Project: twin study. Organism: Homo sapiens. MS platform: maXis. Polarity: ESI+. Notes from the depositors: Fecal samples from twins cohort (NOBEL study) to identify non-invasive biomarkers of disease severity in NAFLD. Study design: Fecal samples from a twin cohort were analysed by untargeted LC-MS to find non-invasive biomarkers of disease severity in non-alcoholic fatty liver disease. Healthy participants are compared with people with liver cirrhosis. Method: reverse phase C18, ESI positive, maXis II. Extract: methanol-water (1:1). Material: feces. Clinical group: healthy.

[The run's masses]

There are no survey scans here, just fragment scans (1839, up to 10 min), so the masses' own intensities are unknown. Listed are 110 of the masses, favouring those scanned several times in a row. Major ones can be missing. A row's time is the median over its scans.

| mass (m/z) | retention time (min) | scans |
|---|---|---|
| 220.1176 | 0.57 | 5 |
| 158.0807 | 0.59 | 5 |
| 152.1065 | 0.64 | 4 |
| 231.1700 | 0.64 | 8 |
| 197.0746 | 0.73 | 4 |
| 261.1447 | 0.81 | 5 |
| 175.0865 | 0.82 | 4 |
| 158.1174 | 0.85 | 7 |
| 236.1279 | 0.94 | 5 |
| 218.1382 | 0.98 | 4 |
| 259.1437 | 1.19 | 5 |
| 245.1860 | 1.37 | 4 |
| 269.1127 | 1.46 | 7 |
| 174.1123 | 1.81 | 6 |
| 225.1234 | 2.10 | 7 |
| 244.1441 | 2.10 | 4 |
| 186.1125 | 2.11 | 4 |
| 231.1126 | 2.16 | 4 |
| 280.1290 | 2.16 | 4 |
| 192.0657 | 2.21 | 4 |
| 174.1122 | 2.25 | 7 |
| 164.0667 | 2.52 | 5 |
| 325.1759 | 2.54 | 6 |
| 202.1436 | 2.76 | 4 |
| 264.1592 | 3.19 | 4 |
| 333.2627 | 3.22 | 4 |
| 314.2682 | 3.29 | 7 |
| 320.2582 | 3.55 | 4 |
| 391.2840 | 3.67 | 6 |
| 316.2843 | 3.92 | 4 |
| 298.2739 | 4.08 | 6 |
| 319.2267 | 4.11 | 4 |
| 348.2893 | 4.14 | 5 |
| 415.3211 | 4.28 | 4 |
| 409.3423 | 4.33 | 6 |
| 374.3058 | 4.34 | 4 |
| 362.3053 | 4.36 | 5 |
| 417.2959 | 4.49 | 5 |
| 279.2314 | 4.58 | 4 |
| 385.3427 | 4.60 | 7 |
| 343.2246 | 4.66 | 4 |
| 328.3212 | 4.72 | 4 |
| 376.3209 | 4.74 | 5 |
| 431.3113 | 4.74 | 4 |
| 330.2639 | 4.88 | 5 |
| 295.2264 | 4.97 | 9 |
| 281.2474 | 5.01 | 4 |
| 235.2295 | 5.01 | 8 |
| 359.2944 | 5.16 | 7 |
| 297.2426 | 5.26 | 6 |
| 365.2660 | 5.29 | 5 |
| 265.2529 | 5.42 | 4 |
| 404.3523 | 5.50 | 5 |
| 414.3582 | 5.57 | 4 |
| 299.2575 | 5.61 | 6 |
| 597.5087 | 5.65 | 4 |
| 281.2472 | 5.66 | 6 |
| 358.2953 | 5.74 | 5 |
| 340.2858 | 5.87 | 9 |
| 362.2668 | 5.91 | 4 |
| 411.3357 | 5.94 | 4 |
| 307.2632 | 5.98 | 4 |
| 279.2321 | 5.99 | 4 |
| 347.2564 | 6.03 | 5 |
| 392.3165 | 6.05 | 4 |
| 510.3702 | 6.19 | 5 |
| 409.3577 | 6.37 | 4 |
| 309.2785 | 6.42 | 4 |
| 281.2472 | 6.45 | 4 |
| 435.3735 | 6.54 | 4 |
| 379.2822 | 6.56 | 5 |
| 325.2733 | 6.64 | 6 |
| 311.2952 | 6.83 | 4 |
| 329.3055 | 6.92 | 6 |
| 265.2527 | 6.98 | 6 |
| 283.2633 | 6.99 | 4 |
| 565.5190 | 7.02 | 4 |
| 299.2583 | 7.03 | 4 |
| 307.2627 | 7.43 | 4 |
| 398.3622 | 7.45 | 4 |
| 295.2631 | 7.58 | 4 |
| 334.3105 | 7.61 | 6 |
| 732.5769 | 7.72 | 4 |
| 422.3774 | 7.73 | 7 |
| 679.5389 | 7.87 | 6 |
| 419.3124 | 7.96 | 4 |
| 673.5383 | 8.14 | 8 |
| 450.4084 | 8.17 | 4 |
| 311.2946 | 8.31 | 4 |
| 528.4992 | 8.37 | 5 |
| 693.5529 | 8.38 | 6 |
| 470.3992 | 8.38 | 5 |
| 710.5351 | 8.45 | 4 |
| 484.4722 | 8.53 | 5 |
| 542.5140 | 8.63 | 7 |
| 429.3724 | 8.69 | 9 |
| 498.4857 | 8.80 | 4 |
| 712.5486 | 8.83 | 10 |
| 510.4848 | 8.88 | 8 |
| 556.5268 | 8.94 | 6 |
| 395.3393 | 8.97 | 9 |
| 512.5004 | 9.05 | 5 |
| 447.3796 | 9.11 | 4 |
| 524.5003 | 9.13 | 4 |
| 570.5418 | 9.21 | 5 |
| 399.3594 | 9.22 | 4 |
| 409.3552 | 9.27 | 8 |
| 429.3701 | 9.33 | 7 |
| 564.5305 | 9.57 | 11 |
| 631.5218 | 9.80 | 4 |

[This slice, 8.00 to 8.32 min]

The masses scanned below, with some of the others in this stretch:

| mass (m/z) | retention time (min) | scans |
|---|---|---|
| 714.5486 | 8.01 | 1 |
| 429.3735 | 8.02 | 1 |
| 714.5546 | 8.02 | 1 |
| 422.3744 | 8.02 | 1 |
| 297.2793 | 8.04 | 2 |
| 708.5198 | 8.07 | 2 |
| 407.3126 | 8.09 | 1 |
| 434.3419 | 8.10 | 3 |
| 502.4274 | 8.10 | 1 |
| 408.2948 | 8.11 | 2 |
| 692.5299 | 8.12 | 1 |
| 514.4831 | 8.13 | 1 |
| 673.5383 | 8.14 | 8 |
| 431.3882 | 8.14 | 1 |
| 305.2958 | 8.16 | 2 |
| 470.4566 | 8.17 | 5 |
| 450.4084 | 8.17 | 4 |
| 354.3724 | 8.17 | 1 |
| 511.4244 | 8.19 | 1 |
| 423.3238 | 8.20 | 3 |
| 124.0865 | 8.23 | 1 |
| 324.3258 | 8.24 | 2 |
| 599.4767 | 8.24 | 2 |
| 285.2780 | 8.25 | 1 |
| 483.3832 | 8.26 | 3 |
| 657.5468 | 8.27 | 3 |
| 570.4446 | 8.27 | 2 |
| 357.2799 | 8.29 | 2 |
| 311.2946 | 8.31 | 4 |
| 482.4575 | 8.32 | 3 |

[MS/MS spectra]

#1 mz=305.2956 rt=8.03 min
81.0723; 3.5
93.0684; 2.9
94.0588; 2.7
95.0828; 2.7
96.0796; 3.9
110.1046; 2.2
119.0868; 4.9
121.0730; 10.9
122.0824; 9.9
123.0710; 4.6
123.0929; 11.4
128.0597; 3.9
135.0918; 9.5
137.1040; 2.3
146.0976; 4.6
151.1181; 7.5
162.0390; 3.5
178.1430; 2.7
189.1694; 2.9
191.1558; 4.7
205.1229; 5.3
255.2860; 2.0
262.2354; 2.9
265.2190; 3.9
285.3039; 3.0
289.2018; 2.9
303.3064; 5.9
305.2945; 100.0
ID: Tentative composition C20H37N2+. This scan alone may not settle the call.

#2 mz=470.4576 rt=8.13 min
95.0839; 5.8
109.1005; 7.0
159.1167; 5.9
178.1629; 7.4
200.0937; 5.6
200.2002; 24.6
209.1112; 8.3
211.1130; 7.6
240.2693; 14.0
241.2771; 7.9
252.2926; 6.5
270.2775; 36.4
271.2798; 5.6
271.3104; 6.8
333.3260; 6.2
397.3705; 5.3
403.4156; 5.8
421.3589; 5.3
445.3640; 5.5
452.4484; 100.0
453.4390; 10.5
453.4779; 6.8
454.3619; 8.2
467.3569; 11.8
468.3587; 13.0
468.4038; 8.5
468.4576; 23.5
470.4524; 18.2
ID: Precursor loses H2O to 452.4484. Fragments: 270.2775 C17H36NO+, 240.2693 C16H34N+, 200.2002 C12H26NO+. Composition C29H60NO3+; not identified further.

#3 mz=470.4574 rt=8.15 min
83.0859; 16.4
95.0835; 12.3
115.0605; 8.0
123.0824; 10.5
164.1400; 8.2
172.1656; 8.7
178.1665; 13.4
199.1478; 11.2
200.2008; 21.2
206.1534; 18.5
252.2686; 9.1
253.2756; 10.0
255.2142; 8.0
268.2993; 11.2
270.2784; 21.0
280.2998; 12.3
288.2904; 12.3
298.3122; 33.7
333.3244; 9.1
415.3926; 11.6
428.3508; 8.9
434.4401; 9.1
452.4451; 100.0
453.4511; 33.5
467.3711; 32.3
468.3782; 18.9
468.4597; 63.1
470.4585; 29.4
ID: Precursor loses H2O to 452.4451. Fragment formulas: 452.4451 C29H58NO2+, 288.2904 C17H38NO2+, 280.2998 C19H38N+, 270.2784 C17H36NO+, 200.2008 C12H26NO+, 83.0859 C6H11+. Ion C29H60NO3+, likely [M+H]+ of C29H59NO3; structure open. (p = 0.80)

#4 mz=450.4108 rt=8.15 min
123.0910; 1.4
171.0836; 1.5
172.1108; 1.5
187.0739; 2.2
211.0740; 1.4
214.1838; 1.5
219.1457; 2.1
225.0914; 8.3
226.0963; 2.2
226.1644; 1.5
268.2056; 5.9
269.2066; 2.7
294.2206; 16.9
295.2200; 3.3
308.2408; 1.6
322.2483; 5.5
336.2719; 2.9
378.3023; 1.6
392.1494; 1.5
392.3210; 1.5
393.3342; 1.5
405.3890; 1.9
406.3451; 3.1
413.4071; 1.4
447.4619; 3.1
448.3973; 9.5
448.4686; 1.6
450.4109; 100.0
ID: Precursor loses CH3NO to 405.3890. Fragments with one fitting formula: 123.0910 C7H11N2+.

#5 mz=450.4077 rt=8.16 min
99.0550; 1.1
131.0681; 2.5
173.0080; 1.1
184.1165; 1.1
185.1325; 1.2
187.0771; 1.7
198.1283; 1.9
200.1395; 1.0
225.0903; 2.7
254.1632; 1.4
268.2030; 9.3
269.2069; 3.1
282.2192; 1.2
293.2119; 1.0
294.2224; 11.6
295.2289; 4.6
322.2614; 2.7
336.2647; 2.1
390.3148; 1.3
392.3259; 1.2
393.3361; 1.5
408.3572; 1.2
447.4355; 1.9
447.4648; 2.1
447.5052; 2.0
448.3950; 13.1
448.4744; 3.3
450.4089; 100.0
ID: Fragments with one fitting formula: 99.0550 C4H7N2O+.

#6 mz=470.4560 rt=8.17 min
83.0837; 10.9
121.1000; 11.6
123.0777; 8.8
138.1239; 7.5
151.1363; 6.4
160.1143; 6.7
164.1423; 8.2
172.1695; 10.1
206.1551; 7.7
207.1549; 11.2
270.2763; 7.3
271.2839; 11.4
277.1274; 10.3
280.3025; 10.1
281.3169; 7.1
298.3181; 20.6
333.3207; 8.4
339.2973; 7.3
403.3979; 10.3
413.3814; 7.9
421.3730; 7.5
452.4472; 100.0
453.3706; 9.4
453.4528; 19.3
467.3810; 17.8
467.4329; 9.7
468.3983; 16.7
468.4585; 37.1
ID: Fragments: 452.4472 C29H58NO2+, 172.1695 C10H22NO+, 164.1423 C11H18N+, 121.1000 C9H13+. Composition C29H60NO3+; not identified further.

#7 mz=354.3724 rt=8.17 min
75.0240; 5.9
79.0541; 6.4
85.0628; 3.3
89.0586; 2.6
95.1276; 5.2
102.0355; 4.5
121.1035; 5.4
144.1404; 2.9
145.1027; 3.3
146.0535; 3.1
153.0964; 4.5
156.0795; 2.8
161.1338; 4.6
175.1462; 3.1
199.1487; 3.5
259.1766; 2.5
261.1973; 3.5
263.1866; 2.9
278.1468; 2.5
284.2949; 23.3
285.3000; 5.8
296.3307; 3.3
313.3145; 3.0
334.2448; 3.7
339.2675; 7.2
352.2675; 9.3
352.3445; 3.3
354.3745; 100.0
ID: Fragment formulas: 296.3307 C20H42N+, 284.2949 C18H38NO+, 79.0541 C6H7+. Tentative composition C23H48NO+.

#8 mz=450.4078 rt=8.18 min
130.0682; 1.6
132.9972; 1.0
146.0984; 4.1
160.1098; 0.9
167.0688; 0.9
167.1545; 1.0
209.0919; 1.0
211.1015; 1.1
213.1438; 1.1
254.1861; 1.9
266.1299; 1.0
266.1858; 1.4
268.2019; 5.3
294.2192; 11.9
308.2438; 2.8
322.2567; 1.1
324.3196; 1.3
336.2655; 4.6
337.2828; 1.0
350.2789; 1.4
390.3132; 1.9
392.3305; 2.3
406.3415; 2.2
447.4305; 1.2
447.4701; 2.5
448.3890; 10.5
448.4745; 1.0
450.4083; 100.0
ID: Fragments with one fitting formula: 167.1545 C10H19N2+.

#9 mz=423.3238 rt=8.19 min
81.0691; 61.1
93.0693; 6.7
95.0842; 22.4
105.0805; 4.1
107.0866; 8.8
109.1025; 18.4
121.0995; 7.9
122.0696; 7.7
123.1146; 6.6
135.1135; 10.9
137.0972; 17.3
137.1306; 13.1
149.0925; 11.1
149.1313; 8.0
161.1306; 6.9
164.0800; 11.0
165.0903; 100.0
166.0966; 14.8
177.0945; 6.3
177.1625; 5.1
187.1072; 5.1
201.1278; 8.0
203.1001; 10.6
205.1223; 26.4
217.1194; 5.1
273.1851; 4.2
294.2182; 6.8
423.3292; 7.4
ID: Composition C29H43O2+; not identified further. This scan alone may not settle the call. (p = 0.93).
Structure candidates, most likely first:
- CC(C)=CCCC(C)=CC=CC(C)=CCCC1(C)CCc2c(C)c(O)c(C)c(C)c2O1 as [M+H]+ 0.09
- Vatiquinone, CC(C)=CCCC(C)=CCCC(C)=CCCC(C)(O)CCC1=C(C)C(=O)C(C)=C(C)C1=O as [M+H-H2O]+ 0.05
- something else 0.86

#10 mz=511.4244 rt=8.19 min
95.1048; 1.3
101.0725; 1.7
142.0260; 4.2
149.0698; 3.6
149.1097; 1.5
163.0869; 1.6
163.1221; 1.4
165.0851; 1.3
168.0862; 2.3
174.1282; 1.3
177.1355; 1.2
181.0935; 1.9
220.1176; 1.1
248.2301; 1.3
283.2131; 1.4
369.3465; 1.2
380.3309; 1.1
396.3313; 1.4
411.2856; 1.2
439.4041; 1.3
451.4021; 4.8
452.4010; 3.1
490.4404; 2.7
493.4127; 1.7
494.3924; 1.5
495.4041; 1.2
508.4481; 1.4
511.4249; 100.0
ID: Precursor loses H2O to 493.4127, C2H4O2 to 451.4021. Fragments with one fitting formula: 174.1282 C12H16N+, 163.1221 C10H15N2+.

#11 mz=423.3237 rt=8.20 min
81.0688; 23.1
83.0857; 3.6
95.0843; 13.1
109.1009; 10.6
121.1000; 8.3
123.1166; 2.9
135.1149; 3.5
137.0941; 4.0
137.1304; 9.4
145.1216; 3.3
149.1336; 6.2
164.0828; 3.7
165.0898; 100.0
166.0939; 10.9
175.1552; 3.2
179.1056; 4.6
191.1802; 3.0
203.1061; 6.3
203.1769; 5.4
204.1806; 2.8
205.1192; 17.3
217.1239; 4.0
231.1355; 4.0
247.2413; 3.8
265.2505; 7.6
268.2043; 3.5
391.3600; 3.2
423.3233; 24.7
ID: Fragment formulas: 165.0898 C10H13O2+, 95.0843 C7H11+, 81.0688 C6H9+. Composition C29H43O2+; not identified further. (p = 1.00) Class: Prenol lipids.

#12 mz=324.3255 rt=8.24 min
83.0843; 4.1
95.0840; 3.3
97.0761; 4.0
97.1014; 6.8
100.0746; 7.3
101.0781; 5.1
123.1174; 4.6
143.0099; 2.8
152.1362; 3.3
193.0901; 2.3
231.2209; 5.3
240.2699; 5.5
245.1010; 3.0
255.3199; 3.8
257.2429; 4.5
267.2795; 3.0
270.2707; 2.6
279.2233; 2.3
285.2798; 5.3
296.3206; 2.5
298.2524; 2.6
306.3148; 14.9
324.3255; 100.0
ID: Precursor loses H2O to 306.3148. Fragments: 306.3148 C21H40N+, 100.0746 C5H10NO+, 97.1014 C7H13+. Tentative composition C21H42NO+.

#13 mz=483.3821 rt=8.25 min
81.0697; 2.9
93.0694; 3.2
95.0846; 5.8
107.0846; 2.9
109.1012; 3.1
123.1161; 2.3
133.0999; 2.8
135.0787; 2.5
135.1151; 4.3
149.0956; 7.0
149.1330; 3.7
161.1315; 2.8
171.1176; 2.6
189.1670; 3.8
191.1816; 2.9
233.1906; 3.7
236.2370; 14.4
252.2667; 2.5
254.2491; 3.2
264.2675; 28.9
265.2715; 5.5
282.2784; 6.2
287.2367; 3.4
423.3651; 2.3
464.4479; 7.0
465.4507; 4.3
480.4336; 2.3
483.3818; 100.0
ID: Fragments with one fitting formula: 149.1330 C11H17+, 109.1012 C8H13+, 95.0846 C7H11+, 93.0694 C7H9+, 81.0697 C6H9+.

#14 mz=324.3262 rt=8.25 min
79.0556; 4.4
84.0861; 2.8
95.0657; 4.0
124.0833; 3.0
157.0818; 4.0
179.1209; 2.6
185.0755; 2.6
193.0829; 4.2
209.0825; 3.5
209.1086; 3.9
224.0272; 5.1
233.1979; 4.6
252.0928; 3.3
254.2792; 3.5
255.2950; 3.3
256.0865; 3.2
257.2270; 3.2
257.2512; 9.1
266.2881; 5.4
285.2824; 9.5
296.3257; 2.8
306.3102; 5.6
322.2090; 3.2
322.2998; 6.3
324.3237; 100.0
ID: Tentative composition C21H42NO+. This scan alone may not settle the call.

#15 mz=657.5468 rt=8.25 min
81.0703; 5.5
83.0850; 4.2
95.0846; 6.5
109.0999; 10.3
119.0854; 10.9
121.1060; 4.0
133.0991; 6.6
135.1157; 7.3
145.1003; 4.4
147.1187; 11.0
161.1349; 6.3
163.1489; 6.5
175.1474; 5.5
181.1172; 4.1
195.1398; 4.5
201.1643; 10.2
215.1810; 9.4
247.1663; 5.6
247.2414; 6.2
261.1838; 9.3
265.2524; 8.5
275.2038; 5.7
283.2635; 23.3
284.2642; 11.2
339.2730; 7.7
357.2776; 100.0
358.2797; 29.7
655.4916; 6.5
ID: Ion C42H73O5+, likely [M+H]+ of C42H72O5; structure open. (p = 0.79) Class: Steroids and steroid derivatives.

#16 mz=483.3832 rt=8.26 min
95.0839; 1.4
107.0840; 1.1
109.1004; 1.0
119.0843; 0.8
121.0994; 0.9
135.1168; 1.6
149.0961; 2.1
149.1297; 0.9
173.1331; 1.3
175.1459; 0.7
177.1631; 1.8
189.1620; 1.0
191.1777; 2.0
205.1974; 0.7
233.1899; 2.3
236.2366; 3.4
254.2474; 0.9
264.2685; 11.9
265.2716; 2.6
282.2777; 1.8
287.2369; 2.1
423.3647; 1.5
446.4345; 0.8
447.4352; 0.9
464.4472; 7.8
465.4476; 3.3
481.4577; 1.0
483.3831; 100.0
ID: Tentative composition C32H51O3+. The call may need more than this one scan.

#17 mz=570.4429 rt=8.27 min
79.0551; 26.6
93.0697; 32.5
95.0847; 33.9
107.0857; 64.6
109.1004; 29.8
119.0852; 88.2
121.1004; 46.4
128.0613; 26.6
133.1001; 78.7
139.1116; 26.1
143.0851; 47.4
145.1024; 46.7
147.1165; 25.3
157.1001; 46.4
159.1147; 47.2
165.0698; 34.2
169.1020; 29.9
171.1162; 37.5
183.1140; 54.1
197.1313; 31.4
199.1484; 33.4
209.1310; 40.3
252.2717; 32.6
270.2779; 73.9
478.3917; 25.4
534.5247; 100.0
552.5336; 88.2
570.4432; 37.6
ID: Fragments with one fitting formula: 171.1162 C13H15+, 143.0851 C11H11+, 121.1004 C9H13+, 119.0852 C9H11+, 107.0857 C8H11+.

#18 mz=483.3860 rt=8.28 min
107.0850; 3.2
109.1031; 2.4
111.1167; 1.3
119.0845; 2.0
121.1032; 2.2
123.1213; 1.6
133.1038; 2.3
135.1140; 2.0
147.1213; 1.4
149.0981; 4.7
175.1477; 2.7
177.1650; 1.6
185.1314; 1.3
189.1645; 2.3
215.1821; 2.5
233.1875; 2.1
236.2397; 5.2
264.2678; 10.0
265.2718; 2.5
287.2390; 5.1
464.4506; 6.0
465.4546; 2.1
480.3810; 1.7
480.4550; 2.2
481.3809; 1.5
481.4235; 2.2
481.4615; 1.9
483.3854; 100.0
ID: Fragments with one fitting formula: 119.0845 C9H11+, 111.1167 C8H15+, 107.0850 C8H11+.

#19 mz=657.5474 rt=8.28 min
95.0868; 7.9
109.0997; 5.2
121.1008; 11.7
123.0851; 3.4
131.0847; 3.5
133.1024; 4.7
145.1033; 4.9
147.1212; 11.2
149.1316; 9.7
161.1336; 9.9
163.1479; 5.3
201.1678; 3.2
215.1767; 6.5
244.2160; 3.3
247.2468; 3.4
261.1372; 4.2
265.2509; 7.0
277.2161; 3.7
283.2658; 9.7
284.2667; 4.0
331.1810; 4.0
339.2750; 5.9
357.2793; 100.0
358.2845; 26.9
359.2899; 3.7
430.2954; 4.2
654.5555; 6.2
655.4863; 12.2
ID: Ion C42H73O5+, likely [M+H]+ of C42H72O5; structure open. This scan alone may not settle the call. (p = 0.76).
Structure candidates for C42H72O5 [M+H]+, most likely first:
- CCCCCCCCC=CCCCCCCCC(=O)OC1CCC2(C)C(C1)CC(O)C1C2CCC2(C)C(C(C)CCC(=O)O)CCC12 (in silico) 0.10
- CCCCCCCCC=CCCCCCCCC(=O)OC1CC2CC(O)CCC2(C)C2CCC3(C)C(C(C)CCC(=O)O)CCC3C12 0.03
- CCCCCCCCC=CCCCCCCCC(=O)OC1CCC2(C)C(CCC3C2CC(O)C2(C)C(C(C)CCC(=O)O)CCC32)C1 0.03
- something else 0.84

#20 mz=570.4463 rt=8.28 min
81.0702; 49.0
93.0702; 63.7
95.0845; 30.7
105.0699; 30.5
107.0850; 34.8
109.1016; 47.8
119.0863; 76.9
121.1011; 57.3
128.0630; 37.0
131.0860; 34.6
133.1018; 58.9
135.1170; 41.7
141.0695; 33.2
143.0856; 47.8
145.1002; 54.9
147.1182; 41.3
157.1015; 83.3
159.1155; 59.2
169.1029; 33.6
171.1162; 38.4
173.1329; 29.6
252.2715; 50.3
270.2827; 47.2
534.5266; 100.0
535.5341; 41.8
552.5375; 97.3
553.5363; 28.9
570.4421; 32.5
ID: Fragments with one fitting formula: 157.1015 C12H13+, 133.1018 C10H13+, 121.1011 C9H13+, 119.0863 C9H11+, 93.0702 C7H9+.

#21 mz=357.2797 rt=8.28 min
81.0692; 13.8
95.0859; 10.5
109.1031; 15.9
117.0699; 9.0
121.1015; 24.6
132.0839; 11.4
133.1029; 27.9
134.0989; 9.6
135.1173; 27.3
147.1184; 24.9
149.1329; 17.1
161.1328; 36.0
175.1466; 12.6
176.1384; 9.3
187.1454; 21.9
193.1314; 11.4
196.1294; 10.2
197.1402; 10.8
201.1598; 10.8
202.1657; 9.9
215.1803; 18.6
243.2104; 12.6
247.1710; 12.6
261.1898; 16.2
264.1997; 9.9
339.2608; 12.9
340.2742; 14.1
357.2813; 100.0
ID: Fragments with one fitting formula: 161.1328 C12H17+, 149.1329 C11H17+, 135.1173 C10H15+, 121.1015 C9H13+, 81.0692 C6H9+.

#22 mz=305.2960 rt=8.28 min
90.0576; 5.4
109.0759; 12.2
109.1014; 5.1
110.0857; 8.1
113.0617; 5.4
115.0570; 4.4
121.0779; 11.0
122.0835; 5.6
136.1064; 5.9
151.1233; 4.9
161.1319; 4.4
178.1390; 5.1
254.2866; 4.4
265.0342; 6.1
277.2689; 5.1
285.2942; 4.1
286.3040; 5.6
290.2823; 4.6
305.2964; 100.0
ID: Tentative composition C20H37N2+. This scan alone may not settle the call.

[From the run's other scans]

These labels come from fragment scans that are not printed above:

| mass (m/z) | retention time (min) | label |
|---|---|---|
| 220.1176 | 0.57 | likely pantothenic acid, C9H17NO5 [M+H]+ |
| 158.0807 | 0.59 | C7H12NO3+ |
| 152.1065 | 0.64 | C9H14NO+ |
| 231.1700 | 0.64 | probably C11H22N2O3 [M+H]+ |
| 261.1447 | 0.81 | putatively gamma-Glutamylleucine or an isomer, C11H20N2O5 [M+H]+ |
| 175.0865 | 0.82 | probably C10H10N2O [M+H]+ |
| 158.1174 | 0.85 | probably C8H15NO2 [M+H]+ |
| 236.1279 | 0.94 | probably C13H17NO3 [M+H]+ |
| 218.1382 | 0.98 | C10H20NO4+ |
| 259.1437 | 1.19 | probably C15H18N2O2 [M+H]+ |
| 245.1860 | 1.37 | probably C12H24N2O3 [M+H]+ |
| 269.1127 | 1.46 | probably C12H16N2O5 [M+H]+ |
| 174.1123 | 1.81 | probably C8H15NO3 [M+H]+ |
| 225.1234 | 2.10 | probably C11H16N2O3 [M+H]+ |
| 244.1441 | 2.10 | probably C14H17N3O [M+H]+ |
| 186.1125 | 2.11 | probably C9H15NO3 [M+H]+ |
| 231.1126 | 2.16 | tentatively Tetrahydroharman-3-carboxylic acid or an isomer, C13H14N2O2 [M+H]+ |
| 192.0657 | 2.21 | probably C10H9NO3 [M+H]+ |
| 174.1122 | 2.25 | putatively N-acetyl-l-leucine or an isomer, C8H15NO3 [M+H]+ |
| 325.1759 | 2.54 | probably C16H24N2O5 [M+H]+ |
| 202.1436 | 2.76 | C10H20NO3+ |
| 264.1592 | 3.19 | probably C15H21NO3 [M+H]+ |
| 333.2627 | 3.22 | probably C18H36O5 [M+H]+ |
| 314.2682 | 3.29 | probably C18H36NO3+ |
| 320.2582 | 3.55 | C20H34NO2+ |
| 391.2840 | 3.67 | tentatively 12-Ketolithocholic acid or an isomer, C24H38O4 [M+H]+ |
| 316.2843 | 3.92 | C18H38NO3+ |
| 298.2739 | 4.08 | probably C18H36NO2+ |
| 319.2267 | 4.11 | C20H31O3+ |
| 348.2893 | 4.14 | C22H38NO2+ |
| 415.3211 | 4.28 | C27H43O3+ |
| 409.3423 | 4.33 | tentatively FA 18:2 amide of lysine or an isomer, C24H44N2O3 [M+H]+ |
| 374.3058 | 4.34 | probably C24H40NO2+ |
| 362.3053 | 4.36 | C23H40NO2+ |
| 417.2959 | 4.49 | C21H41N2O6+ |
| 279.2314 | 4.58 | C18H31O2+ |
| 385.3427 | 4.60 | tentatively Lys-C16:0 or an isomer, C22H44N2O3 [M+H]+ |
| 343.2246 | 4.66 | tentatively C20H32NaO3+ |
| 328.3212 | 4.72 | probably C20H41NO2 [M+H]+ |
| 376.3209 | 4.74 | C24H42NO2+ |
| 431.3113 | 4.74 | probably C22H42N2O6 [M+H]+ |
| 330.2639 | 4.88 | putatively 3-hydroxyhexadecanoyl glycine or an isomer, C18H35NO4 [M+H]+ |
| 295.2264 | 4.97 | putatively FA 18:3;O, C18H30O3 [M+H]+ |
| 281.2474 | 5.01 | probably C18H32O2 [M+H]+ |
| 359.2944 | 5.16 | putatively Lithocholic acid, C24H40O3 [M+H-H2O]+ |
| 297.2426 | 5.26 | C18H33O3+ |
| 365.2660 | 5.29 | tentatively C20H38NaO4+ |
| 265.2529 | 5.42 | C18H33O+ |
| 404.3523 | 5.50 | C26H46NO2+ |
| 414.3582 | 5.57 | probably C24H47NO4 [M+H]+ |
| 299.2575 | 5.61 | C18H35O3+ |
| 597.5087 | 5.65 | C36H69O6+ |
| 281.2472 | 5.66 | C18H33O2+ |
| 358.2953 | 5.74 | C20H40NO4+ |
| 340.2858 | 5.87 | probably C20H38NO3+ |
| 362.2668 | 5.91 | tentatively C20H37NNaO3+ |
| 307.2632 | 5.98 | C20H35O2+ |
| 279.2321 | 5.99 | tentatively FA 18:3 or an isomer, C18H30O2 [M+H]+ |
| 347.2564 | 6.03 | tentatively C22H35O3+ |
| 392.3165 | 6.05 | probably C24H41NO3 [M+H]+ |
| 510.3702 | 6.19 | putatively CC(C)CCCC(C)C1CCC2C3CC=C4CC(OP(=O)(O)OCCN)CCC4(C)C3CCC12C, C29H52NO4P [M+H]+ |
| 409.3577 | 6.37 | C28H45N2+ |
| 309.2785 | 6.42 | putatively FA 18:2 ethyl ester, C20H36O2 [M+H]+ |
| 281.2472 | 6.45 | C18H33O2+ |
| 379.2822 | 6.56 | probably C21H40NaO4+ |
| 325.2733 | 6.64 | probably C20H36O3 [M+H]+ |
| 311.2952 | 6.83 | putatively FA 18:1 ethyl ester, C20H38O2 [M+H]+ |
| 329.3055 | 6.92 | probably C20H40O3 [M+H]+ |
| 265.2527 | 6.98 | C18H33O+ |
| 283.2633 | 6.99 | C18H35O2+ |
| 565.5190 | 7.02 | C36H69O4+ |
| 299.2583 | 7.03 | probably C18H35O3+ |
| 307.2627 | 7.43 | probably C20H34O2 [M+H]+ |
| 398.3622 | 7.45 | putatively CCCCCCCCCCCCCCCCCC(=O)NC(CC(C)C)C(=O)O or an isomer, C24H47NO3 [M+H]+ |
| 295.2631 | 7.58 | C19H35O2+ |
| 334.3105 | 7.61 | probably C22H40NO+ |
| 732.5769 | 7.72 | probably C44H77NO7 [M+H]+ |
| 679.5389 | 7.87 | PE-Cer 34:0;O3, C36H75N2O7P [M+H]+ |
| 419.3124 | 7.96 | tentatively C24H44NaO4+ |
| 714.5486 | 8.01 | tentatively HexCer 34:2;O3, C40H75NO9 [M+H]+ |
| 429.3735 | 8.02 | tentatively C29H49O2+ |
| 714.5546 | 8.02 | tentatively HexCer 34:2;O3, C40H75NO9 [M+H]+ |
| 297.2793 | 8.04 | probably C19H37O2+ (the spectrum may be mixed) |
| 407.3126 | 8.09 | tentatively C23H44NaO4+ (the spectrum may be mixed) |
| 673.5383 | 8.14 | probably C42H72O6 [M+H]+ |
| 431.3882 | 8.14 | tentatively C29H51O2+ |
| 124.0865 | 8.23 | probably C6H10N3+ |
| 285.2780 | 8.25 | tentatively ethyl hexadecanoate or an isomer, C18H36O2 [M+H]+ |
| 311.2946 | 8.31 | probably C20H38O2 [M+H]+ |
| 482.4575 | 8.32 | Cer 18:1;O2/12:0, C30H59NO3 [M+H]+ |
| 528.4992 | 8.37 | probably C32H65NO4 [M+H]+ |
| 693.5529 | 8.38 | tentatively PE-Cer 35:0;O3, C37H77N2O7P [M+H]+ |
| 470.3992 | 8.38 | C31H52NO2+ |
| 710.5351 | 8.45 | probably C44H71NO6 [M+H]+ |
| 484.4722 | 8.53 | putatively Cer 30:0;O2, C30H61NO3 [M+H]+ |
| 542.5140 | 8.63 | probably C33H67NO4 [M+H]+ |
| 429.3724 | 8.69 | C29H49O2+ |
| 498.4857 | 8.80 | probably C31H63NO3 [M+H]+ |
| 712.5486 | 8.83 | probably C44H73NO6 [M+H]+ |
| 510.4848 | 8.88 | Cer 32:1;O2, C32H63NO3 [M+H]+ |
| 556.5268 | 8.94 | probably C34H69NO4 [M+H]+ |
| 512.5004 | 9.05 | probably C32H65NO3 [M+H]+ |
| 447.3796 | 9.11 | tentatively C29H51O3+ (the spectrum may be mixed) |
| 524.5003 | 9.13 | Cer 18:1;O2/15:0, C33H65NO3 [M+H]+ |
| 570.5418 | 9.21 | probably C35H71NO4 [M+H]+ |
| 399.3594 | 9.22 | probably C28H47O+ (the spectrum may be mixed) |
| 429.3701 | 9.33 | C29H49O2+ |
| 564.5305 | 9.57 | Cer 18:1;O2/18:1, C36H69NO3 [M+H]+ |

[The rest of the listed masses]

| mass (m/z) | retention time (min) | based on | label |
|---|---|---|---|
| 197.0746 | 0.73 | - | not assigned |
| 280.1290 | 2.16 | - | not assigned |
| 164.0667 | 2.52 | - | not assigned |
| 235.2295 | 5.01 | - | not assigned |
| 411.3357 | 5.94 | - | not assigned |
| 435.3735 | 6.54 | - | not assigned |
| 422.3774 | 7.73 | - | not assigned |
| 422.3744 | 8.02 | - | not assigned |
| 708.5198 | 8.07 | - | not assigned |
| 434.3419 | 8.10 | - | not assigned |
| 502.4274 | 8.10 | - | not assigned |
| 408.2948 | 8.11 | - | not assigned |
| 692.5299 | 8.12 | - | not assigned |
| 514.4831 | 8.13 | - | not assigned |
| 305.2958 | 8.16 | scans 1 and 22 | tentatively C20H37N2+ |
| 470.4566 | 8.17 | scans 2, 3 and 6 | probably C29H59NO3 [M+H]+ |
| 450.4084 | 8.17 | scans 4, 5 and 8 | not assigned |
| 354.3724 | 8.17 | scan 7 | tentatively C23H48NO+ |
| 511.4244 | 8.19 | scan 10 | not assigned |
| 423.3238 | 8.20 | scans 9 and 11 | probably C29H43O2+ |
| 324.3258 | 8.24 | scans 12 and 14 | tentatively C21H42NO+ |
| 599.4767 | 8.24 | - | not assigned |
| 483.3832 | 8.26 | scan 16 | tentatively C32H51O3+ |
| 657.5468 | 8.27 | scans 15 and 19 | probably C42H72O5 [M+H]+ |
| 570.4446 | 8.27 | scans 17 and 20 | not assigned |
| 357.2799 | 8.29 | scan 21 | not assigned |
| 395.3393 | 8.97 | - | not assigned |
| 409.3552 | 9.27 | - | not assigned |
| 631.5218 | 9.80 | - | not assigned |